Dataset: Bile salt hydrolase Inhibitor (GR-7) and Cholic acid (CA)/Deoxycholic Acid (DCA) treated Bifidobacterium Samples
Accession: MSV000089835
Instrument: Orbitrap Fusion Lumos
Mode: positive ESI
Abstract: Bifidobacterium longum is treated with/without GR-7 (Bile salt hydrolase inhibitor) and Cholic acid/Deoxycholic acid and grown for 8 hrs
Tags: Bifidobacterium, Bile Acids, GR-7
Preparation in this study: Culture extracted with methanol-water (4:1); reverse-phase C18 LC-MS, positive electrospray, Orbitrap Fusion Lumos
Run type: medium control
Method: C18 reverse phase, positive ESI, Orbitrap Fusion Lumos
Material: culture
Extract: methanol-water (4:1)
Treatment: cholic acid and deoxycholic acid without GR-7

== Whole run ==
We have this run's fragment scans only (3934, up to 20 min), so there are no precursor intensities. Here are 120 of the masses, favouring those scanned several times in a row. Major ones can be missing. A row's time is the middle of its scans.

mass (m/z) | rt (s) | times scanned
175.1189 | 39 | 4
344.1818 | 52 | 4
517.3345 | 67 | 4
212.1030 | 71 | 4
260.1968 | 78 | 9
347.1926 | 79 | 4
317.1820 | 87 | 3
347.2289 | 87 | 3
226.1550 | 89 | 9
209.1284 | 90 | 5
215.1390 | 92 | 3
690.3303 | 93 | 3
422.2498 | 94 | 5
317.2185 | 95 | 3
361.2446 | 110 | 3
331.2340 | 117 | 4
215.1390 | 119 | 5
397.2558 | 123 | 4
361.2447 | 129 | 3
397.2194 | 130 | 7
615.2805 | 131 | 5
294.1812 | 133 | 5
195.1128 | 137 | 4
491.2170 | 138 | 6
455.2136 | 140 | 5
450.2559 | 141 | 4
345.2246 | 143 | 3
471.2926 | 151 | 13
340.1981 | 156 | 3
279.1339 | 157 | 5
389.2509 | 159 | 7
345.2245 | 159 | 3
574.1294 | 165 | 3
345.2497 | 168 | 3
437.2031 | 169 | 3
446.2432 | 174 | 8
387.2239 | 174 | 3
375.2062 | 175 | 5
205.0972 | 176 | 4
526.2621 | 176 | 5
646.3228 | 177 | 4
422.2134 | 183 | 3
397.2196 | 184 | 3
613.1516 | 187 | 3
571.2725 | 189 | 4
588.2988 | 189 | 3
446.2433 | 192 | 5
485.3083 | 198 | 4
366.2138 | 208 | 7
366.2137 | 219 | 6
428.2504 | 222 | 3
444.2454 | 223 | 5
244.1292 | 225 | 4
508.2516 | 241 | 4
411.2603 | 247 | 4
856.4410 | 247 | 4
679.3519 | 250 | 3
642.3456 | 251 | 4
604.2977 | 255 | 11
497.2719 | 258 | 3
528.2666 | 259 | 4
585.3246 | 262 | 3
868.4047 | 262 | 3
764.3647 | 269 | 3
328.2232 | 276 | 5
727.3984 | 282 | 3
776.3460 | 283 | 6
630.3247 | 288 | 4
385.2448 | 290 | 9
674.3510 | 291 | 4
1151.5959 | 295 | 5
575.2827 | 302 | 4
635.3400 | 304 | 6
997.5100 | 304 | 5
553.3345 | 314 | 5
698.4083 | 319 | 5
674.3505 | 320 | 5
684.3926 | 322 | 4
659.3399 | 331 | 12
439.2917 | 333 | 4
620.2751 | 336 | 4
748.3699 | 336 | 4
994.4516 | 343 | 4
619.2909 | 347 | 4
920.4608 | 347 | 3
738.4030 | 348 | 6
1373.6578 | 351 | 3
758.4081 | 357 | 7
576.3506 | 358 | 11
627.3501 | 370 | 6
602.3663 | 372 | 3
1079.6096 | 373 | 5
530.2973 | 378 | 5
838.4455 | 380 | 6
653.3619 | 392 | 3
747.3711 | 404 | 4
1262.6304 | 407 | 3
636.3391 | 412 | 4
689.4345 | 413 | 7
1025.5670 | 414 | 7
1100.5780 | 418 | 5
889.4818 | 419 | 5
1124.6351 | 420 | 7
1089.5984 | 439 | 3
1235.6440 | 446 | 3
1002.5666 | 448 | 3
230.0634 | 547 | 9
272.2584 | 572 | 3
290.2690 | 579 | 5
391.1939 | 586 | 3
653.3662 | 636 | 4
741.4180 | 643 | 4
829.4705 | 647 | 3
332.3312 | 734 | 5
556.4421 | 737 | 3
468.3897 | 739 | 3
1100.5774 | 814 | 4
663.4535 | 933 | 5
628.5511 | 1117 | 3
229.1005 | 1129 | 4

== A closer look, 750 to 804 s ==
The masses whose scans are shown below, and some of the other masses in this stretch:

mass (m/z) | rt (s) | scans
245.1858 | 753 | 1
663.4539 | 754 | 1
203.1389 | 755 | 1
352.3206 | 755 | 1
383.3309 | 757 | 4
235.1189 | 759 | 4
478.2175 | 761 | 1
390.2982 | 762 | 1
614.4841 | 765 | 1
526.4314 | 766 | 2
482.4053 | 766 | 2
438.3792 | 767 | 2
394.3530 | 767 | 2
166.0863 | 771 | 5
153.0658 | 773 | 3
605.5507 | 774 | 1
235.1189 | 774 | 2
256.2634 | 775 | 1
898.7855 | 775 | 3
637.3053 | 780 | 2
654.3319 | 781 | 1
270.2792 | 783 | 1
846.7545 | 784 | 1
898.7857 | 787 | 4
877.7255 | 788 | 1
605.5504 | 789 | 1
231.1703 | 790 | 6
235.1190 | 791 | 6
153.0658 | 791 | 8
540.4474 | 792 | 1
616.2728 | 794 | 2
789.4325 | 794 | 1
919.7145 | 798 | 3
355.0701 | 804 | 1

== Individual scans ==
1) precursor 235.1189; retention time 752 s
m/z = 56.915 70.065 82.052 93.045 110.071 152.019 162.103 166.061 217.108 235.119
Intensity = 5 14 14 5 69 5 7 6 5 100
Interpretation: Level 2: Cyclo(his-pro) | C11H14N4O2 | [M+H]+ | O=C1NC(Cc2cnc[nH]2)C(=O)N2CCCC12.
Annotated peaks:
m/z 70.065 C4H8N+
m/z 93.045 C5H5N2+
m/z 110.071 C5H8N3+
m/z 162.103 C9H12N3+ loss of C2H3NO2
m/z 166.061 C7H8N3O2+ loss of C4H7N
m/z 217.108 C11H13N4O+ loss of H2O
m/z 235.119 C11H15N4O2+ (precursor)

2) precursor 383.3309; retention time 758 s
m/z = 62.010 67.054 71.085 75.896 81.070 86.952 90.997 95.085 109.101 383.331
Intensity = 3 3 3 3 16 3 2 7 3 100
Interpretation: Ion formula C27H43O+; adduct and structure open. Confidence 0.96.
Annotated peaks:
m/z 67.054 C5H7+
m/z 71.085 C5H11+
m/z 81.070 C6H9+
m/z 95.085 C7H11+
m/z 109.101 C8H13+
m/z 383.331 C27H43O+ (precursor)
Ranked candidates for C27H42O [M+H]+:
3,5-cholestadien-7-one, CC(C)CCCC(C)C1CCC2C3C(=O)C=C4C=CCCC4(C)C3CCC12C, p=20%
CC(C)CCCC(C)C1CCC2C3C(C=O)=C4C=CCCC4(C)C3CCC12C, p=8%
CC(C)CCCC(C)C1CCC2C3C=CC4CC(=O)C=CC4(C)C3CCC12C, p=3%
not listed, p=69%

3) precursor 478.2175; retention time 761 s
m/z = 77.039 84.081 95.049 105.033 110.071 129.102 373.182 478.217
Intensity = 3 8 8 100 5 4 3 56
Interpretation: Low-mass fragments fit 110.071 C5H8N3+, 95.049 C6H7O+, 84.081 C5H10N+.

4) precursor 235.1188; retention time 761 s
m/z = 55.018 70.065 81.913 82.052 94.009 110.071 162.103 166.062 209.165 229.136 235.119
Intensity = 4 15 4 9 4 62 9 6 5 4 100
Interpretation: Ion formula C11H15N4O2+; adduct and structure open. Confidence 1.00. Class: Carboxylic acids and derivatives.
Annotated peaks:
m/z 55.018 C3H3O+
m/z 70.065 C4H8N+
m/z 110.071 C5H8N3+
m/z 162.103 C9H12N3+ loss of C2H3NO2
m/z 166.062 C7H8N3O2+ loss of C4H7N
m/z 235.119 C11H15N4O2+ (precursor)

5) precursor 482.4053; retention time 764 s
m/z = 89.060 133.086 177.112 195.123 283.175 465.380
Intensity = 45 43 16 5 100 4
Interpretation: Ion C25H56NO7+, likely [M+NH4]+ of C25H52O7; structure open. Confidence 0.87. Class: Organooxygen compounds.
Annotated peaks:
m/z 195.123 C8H19O5+
m/z 283.175 C12H27O7+
Ranked candidates for C25H52O7 [M+NH4]+:
CCCCCCCCCCCCCOCCOCCOCCOCCOCCOCCO, p=27%
CCCCCCCCCCCC(C)OCCOCCOCCOCCOCCOCCO (in silico), p=8%
not listed, p=65%

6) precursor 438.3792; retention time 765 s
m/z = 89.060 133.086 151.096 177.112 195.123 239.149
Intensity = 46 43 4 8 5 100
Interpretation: Ion C23H52NO6+, likely [M+NH4]+ of C23H48O6; structure open. Confidence 0.88. Class: Organooxygen compounds.
Annotated peaks:
m/z 151.096 C6H15O4+
m/z 195.123 C8H19O5+
m/z 239.149 C10H23O6+
Ranked candidates for C23H48O6 [M+NH4]+:
2-[2-[2-[2-(2-tridecoxyethoxy)ethoxy]ethoxy]ethoxy]ethanol, CCCCCCCCCCCCCOCCOCCOCCOCCOCCO, p=20%
CCCCCCCCCCCC(C)OCCOCCOCCOCCOCCO (in silico), p=11%
not listed, p=69%

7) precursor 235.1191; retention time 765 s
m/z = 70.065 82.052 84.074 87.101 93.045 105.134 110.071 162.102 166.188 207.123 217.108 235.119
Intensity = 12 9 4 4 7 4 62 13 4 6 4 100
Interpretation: Ion formula C11H15N4O2+; adduct and structure open. Confidence 1.00. Class: Carboxylic acids and derivatives.
Annotated peaks:
m/z 70.065 C4H8N+
m/z 93.045 C5H5N2+
m/z 110.071 C5H8N3+
m/z 162.102 C9H12N3+ loss of C2H3NO2
m/z 207.123 C10H15N4O+ loss of CO
m/z 217.108 C11H13N4O+ loss of H2O
m/z 235.119 C11H15N4O2+ (precursor)

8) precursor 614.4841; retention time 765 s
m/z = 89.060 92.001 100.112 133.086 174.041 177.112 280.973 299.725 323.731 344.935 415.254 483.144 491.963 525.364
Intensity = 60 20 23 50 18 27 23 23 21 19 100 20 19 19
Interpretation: Best ion formula, uncertain: C31H68NO10+. Confidence 0.77.
Annotated peaks:
m/z 89.060 C4H9O2+
m/z 133.086 C6H13O3+
m/z 177.112 C8H17O4+
m/z 415.254 C18H39O10+

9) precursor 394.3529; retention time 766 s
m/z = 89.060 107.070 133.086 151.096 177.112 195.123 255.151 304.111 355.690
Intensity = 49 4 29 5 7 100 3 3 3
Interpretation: Ion C21H48NO5+, likely [M+NH4]+ of C21H44O5; structure open. Confidence 0.98. Class: Organooxygen compounds.
Annotated peaks:
m/z 107.070 C4H11O3+
m/z 151.096 C6H15O4+
m/z 195.123 C8H19O5+
Ranked candidates for C21H44O5 [M+NH4]+:
2-[2-[2-(2-tridecoxyethoxy)ethoxy]ethoxy]ethanol, CCCCCCCCCCCCCOCCOCCOCCOCCO, p=13%
2-[2-[2-(2-tridecan-7-yloxyethoxy)ethoxy]ethoxy]ethanol, CCCCCCC(CCCCCC)OCCOCCOCCOCCO, p=6%
CCCCCCCCCCCC(C)OCCOCCOCCOCCO (in silico), p=4%
not listed, p=77%

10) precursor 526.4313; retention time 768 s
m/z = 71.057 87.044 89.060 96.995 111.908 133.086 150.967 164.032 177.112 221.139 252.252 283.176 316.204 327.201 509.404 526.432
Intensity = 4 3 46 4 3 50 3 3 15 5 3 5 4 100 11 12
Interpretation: Ion C27H60NO8+, likely [M+NH4]+ of C27H56O8; structure open. Confidence 0.90. Class: Organooxygen compounds.
Annotated peaks:
m/z 327.201 C14H31O8+
m/z 509.404 C27H57O8+ loss of NH3
m/z 526.432 C27H60NO8+ (precursor)

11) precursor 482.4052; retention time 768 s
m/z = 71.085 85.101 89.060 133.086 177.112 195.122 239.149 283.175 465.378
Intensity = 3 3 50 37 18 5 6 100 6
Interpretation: Ion C25H56NO7+, likely [M+NH4]+ of C25H52O7; structure open. Confidence 0.91. Class: Organooxygen compounds.
Annotated peaks:
m/z 195.122 C8H19O5+
m/z 239.149 C10H23O6+
m/z 283.175 C12H27O7+
m/z 465.378 C25H53O7+ loss of NH3
Ranked candidates for C25H52O7 [M+NH4]+:
CCCCCCCCCCCCCOCCOCCOCCOCCOCCOCCO, p=28%
CCCCCCCCCCCC(C)OCCOCCOCCOCCOCCOCCO (in silico), p=6%
not listed, p=66%

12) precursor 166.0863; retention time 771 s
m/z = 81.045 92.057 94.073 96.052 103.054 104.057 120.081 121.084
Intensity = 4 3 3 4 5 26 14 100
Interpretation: Ion formula C9H12NO2+; adduct and structure open. Some main peaks are unassigned, so the spectrum may be mixed.

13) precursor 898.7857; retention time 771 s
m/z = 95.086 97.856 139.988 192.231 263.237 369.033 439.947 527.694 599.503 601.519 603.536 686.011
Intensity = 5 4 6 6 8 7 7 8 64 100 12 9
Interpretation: triacylglycerol; TG 54:5; C57H100O6; [M+NH4]+. Sum composition; the individual chains are not resolved.
Annotated peaks:
m/z 95.086 C7H11+
m/z 263.237 C18H31O+
m/z 599.503 C39H67O4+
m/z 601.519 C39H69O4+
m/z 603.536 C39H71O4+

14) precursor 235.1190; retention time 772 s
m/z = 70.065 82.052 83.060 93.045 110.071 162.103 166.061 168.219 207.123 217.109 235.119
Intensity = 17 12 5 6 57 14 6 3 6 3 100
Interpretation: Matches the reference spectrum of Cyclo(his-pro). Formula C11H14N4O2, ion [M+H]+, structure O=C1NC(Cc2cnc[nH]2)C(=O)N2CCCC12. (Organic acids and derivatives > Carboxylic acids and derivatives).
Annotated peaks:
m/z 70.065 C4H8N+
m/z 83.060 C4H7N2+
m/z 93.045 C5H5N2+
m/z 110.071 C5H8N3+
m/z 162.103 C9H12N3+ loss of C2H3NO2
m/z 166.061 C7H8N3O2+ loss of C4H7N
m/z 207.123 C10H15N4O+ loss of CO
m/z 217.109 C11H13N4O+ loss of H2O
m/z 235.119 C11H15N4O2+ (precursor)

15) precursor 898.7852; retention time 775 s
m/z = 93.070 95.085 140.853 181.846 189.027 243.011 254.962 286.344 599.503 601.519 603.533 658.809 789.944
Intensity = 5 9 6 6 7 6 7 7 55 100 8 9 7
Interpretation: Lipid: TG 54:5 (C57H100O6, [M+NH4]+). Only the total of carbons and double bonds is known.
Annotated peaks:
m/z 93.070 C7H9+
m/z 95.085 C7H11+
m/z 599.503 C39H67O4+
m/z 601.519 C39H69O4+
m/z 603.533 C39H71O4+

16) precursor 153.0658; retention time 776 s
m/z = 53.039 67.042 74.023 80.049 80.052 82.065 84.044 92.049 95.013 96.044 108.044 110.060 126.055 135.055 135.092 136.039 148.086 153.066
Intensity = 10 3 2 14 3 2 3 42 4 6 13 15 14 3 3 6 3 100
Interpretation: C7H8N2O2, [M+H]+: Cn1ccc(=O)c(C(=N)O)c1 or an isomer (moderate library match).
Annotated peaks:
m/z 53.039 C4H5+
m/z 80.049 C5H6N+ loss of C2H3NO2
m/z 84.044 C4H6NO+ loss of C3H3NO
m/z 92.049 C6H6N+ loss of CH3NO2
m/z 95.013 C5H3O2+ loss of C2H6N2
m/z 108.044 C6H6NO+ loss of CH3NO
m/z 136.039 C7H6NO2+ loss of NH3
m/z 153.066 C7H9N2O2+ (precursor)

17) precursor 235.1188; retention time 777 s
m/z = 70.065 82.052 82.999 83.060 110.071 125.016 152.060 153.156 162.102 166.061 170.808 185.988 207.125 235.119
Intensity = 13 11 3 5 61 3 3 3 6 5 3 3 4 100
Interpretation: Putatively Cyclo(his-pro) (C11H14N4O2, [M+H]+): O=C1NC(Cc2cnc[nH]2)C(=O)N2CCCC12.
Annotated peaks:
m/z 70.065 C4H8N+
m/z 83.060 C4H7N2+
m/z 110.071 C5H8N3+
m/z 162.102 C9H12N3+ loss of C2H3NO2
m/z 166.061 C7H8N3O2+ loss of C4H7N
m/z 207.125 C10H15N4O+ loss of CO
m/z 235.119 C11H15N4O2+ (precursor)

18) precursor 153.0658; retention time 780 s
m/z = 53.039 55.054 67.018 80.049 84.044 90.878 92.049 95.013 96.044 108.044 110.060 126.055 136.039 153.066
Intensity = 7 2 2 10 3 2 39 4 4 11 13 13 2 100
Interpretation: [M+H]+ of C7H8N2O2; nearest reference Cn1ccc(=O)c(C(=N)O)c1, or a close isomer.
Annotated peaks:
m/z 53.039 C4H5+
m/z 67.018 C4H3O+ loss of C3H6N2O
m/z 80.049 C5H6N+ loss of C2H3NO2
m/z 84.044 C4H6NO+ loss of C3H3NO
m/z 92.049 C6H6N+ loss of CH3NO2
m/z 95.013 C5H3O2+ loss of C2H6N2
m/z 108.044 C6H6NO+ loss of CH3NO
m/z 136.039 C7H6NO2+ loss of NH3
m/z 153.066 C7H9N2O2+ (precursor)

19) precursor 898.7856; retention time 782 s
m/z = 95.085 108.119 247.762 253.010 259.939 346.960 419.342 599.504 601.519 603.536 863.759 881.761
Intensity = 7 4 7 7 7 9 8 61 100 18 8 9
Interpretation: triacylglycerol; TG 54:5; C57H100O6; [M+NH4]+.
Annotated peaks:
m/z 95.085 C7H11+
m/z 599.504 C39H67O4+
m/z 601.519 C39H69O4+
m/z 603.536 C39H71O4+
m/z 881.761 C57H101O6+ loss of NH3

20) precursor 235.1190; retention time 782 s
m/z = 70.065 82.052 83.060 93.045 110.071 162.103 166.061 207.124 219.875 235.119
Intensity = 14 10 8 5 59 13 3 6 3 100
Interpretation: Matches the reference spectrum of Cyclo(his-pro). Formula C11H14N4O2, ion [M+H]+, structure O=C1NC(Cc2cnc[nH]2)C(=O)N2CCCC12. Regioisomers cannot be ruled out by MS2. Compound class: Organic acids and derivatives / Carboxylic acids and derivatives.
Annotated peaks:
m/z 70.065 C4H8N+
m/z 83.060 C4H7N2+
m/z 93.045 C5H5N2+
m/z 110.071 C5H8N3+
m/z 162.103 C9H12N3+ loss of C2H3NO2
m/z 166.061 C7H8N3O2+ loss of C4H7N
m/z 207.124 C10H15N4O+ loss of CO
m/z 235.119 C11H15N4O2+ (precursor)

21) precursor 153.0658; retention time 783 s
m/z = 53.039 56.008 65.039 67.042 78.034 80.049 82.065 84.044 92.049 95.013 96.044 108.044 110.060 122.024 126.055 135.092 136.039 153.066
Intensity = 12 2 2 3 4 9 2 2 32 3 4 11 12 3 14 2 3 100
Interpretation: [M+H]+ of C7H8N2O2: N1-Methyl-2-pyridone-5-carboxamide, Cn1cc(C(N)=O)ccc1=O, or an isomer much like it. Confidence 0.97. Class: Pyridines and derivatives.
Annotated peaks:
m/z 53.039 C4H5+
m/z 65.039 C5H5+ loss of C2H4N2O2
m/z 78.034 C5H4N+ loss of C2H5NO2
m/z 80.049 C5H6N+ loss of C2H3NO2
m/z 82.065 C5H8N+ loss of C2HNO2
m/z 84.044 C4H6NO+ loss of C3H3NO
m/z 92.049 C6H6N+ loss of CH3NO2
m/z 95.013 C5H3O2+ loss of C2H6N2
m/z 96.044 C5H6NO+ loss of C2H3NO
m/z 108.044 C6H6NO+ loss of CH3NO
m/z 110.060 C6H8NO+ loss of HNCO
m/z 122.024 C6H4NO2+ loss of CH5N
m/z 126.055 C6H8NO2+ loss of HCN
m/z 136.039 C7H6NO2+ loss of NH3
m/z 153.066 C7H9N2O2+ (precursor)
Ranked candidates for C7H8N2O2 [M+H]+:
N1-Methyl-2-pyridone-5-carboxamide, Cn1cc(C(N)=O)ccc1=O, p=48%
not listed, p=52%

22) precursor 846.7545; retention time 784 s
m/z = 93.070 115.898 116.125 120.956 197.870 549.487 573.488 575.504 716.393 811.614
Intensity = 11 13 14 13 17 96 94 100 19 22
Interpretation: [M+NH4]+ of TG 50:3, C53H96O6 (rule-based lipid annotation).
Annotated peaks:
m/z 93.070 C7H9+
m/z 549.487 C35H65O4+
m/z 573.488 C37H65O4+
m/z 575.504 C37H67O4+

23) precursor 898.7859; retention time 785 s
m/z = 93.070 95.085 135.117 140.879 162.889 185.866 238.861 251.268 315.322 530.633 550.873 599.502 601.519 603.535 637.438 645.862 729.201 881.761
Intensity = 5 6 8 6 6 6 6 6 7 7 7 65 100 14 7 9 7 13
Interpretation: Level 3: TG 54:5 | C57H100O6 | [M+NH4]+.
Annotated peaks:
m/z 93.070 C7H9+
m/z 95.085 C7H11+
m/z 135.117 C10H15+
m/z 599.502 C39H67O4+
m/z 601.519 C39H69O4+
m/z 603.535 C39H71O4+
m/z 881.761 C57H101O6+ loss of NH3

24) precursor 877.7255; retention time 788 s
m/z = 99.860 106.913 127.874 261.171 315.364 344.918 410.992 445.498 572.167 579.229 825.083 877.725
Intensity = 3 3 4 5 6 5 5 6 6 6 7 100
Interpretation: Best ion formula, uncertain: C55H98NaO6+. This scan alone may not settle the call.

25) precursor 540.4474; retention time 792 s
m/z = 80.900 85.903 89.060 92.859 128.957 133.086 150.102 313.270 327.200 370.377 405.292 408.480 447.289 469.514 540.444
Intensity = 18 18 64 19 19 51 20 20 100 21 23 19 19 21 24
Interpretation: Low-mass fragments fit 150.102 C8H12N3+, 133.086 C6H13O3+, 89.060 C4H9O2+. Possible markers: 133.086 (polyethylene glycol unit), 89.060 (polyethylene glycol unit).

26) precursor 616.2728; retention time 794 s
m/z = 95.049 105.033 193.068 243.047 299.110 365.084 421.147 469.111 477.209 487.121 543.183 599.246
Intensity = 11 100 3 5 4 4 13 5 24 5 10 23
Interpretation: Ion C36H42NO6S+, likely [M+NH4]+ of C36H38O6S; structure open. Confidence 0.72.
Annotated peaks:
m/z 95.049 C6H7O+
m/z 105.033 C7H5O+
m/z 243.047 C14H11O2S+
m/z 421.147 C25H25O4S+
m/z 477.209 C29H33O4S+
m/z 487.121 C28H23O6S+
m/z 543.183 C32H31O6S+ loss of C4H11N
m/z 599.246 C36H39O6S+ loss of NH3

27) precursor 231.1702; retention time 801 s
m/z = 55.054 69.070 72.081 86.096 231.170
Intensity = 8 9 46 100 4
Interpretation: [M+H]+ of C11H22N2O3; a weak lead is H-Ile-Val-OH, CCC(C)C(N)C(=O)NC(C(=O)O)C(C)C or something close to it. Confidence 0.57. Class: Carboxylic acids and derivatives.
Annotated peaks:
m/z 55.054 C4H7+
m/z 69.070 C5H9+
m/z 72.081 C4H10N+
m/z 86.096 C5H12N+
m/z 231.170 C11H23N2O3+ (precursor)
Ranked candidates for C11H22N2O3 [M+H]+:
H-Ile-Val-OH, CCC(C)C(N)C(=O)NC(C(=O)O)C(C)C, p=29%
Leucylvaline, CC(C)CC(N)C(=O)NC(C(=O)O)C(C)C, p=6%
not listed, p=65%

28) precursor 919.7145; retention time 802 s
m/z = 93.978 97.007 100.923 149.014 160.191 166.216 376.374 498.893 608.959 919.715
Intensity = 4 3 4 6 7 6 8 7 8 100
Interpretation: Ion formula C57H100KO6+; adduct and structure open. Another ion of the same compound would help confirm this.

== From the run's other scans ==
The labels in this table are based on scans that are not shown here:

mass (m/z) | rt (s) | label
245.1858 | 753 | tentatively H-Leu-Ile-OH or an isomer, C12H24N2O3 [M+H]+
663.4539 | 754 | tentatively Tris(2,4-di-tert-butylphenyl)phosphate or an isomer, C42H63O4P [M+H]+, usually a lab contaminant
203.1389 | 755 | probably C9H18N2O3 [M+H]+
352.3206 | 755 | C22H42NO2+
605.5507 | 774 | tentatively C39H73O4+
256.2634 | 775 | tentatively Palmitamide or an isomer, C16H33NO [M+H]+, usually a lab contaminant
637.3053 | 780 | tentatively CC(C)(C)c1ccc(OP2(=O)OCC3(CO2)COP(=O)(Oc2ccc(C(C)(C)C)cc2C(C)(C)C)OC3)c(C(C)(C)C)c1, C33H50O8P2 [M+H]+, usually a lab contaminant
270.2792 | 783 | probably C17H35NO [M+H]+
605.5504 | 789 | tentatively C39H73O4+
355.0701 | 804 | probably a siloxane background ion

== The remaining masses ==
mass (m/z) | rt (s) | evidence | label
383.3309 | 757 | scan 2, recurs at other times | C27H43O+ (perhaps background, or a peak's tail)
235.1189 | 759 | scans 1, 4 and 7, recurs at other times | putatively Cyclo(his-pro), C11H14N4O2 [M+H]+ (perhaps background, or a peak's tail)
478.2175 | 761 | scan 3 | no label
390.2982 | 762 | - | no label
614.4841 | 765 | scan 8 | tentatively C31H68NO10+
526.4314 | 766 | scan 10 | probably C27H56O8 [M+NH4]+
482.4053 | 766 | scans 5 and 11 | probably C25H52O7 [M+NH4]+
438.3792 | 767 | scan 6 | probably C23H48O6 [M+NH4]+
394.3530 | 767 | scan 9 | probably C21H44O5 [M+NH4]+
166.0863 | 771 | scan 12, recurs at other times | probably C9H12NO2+ (the spectrum may be mixed) (perhaps background, or a peak's tail)
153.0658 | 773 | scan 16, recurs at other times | tentatively Cn1ccc(=O)c(C(=N)O)c1 or an isomer, C7H8N2O2 [M+H]+ (perhaps background, or a peak's tail)
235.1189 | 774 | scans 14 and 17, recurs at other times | putatively Cyclo(his-pro), C11H14N4O2 [M+H]+ (perhaps background, or a peak's tail)
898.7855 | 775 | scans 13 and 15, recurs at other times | TG 54:5, C57H100O6 [M+NH4]+ (perhaps background, or a peak's tail)
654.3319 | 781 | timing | probably [M+NH4]+ of the molecule that gives 637.3053 (C33H50O8P2), usually a lab contaminant
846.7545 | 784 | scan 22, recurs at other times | TG 50:3, C53H96O6 [M+NH4]+ (perhaps background, or a peak's tail)
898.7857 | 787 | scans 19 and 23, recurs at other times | TG 54:5, C57H100O6 [M+NH4]+ (perhaps background, or a peak's tail)
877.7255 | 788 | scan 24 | tentatively C55H98NaO6+
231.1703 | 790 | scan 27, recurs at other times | tentatively H-Ile-Val-OH or an isomer, C11H22N2O3 [M+H]+ (perhaps background, or a peak's tail)
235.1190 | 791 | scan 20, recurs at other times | putatively Cyclo(his-pro), C11H14N4O2 [M+H]+ (perhaps background, or a peak's tail)
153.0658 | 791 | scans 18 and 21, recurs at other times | N1-Methyl-2-pyridone-5-carboxamide or an isomer, C7H8N2O2 [M+H]+ (perhaps background, or a peak's tail)
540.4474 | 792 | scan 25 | no label
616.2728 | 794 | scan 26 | probably C36H38O6S [M+NH4]+
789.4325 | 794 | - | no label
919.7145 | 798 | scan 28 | probably C57H100KO6+

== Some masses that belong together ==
- At 780 s, 2 masses probably come from one molecule, tentatively CC(C)(C)c1ccc(OP2(=O)OCC3(CO2)COP(=O)(Oc2ccc(C(C)(C)C)cc2C(C)(C)C)OC3)c(C(C)(C)C)c1 (C33H50O8P2), usually a lab contaminant: 637.3053 [M+H]+ and 654.3319 [M+NH4]+.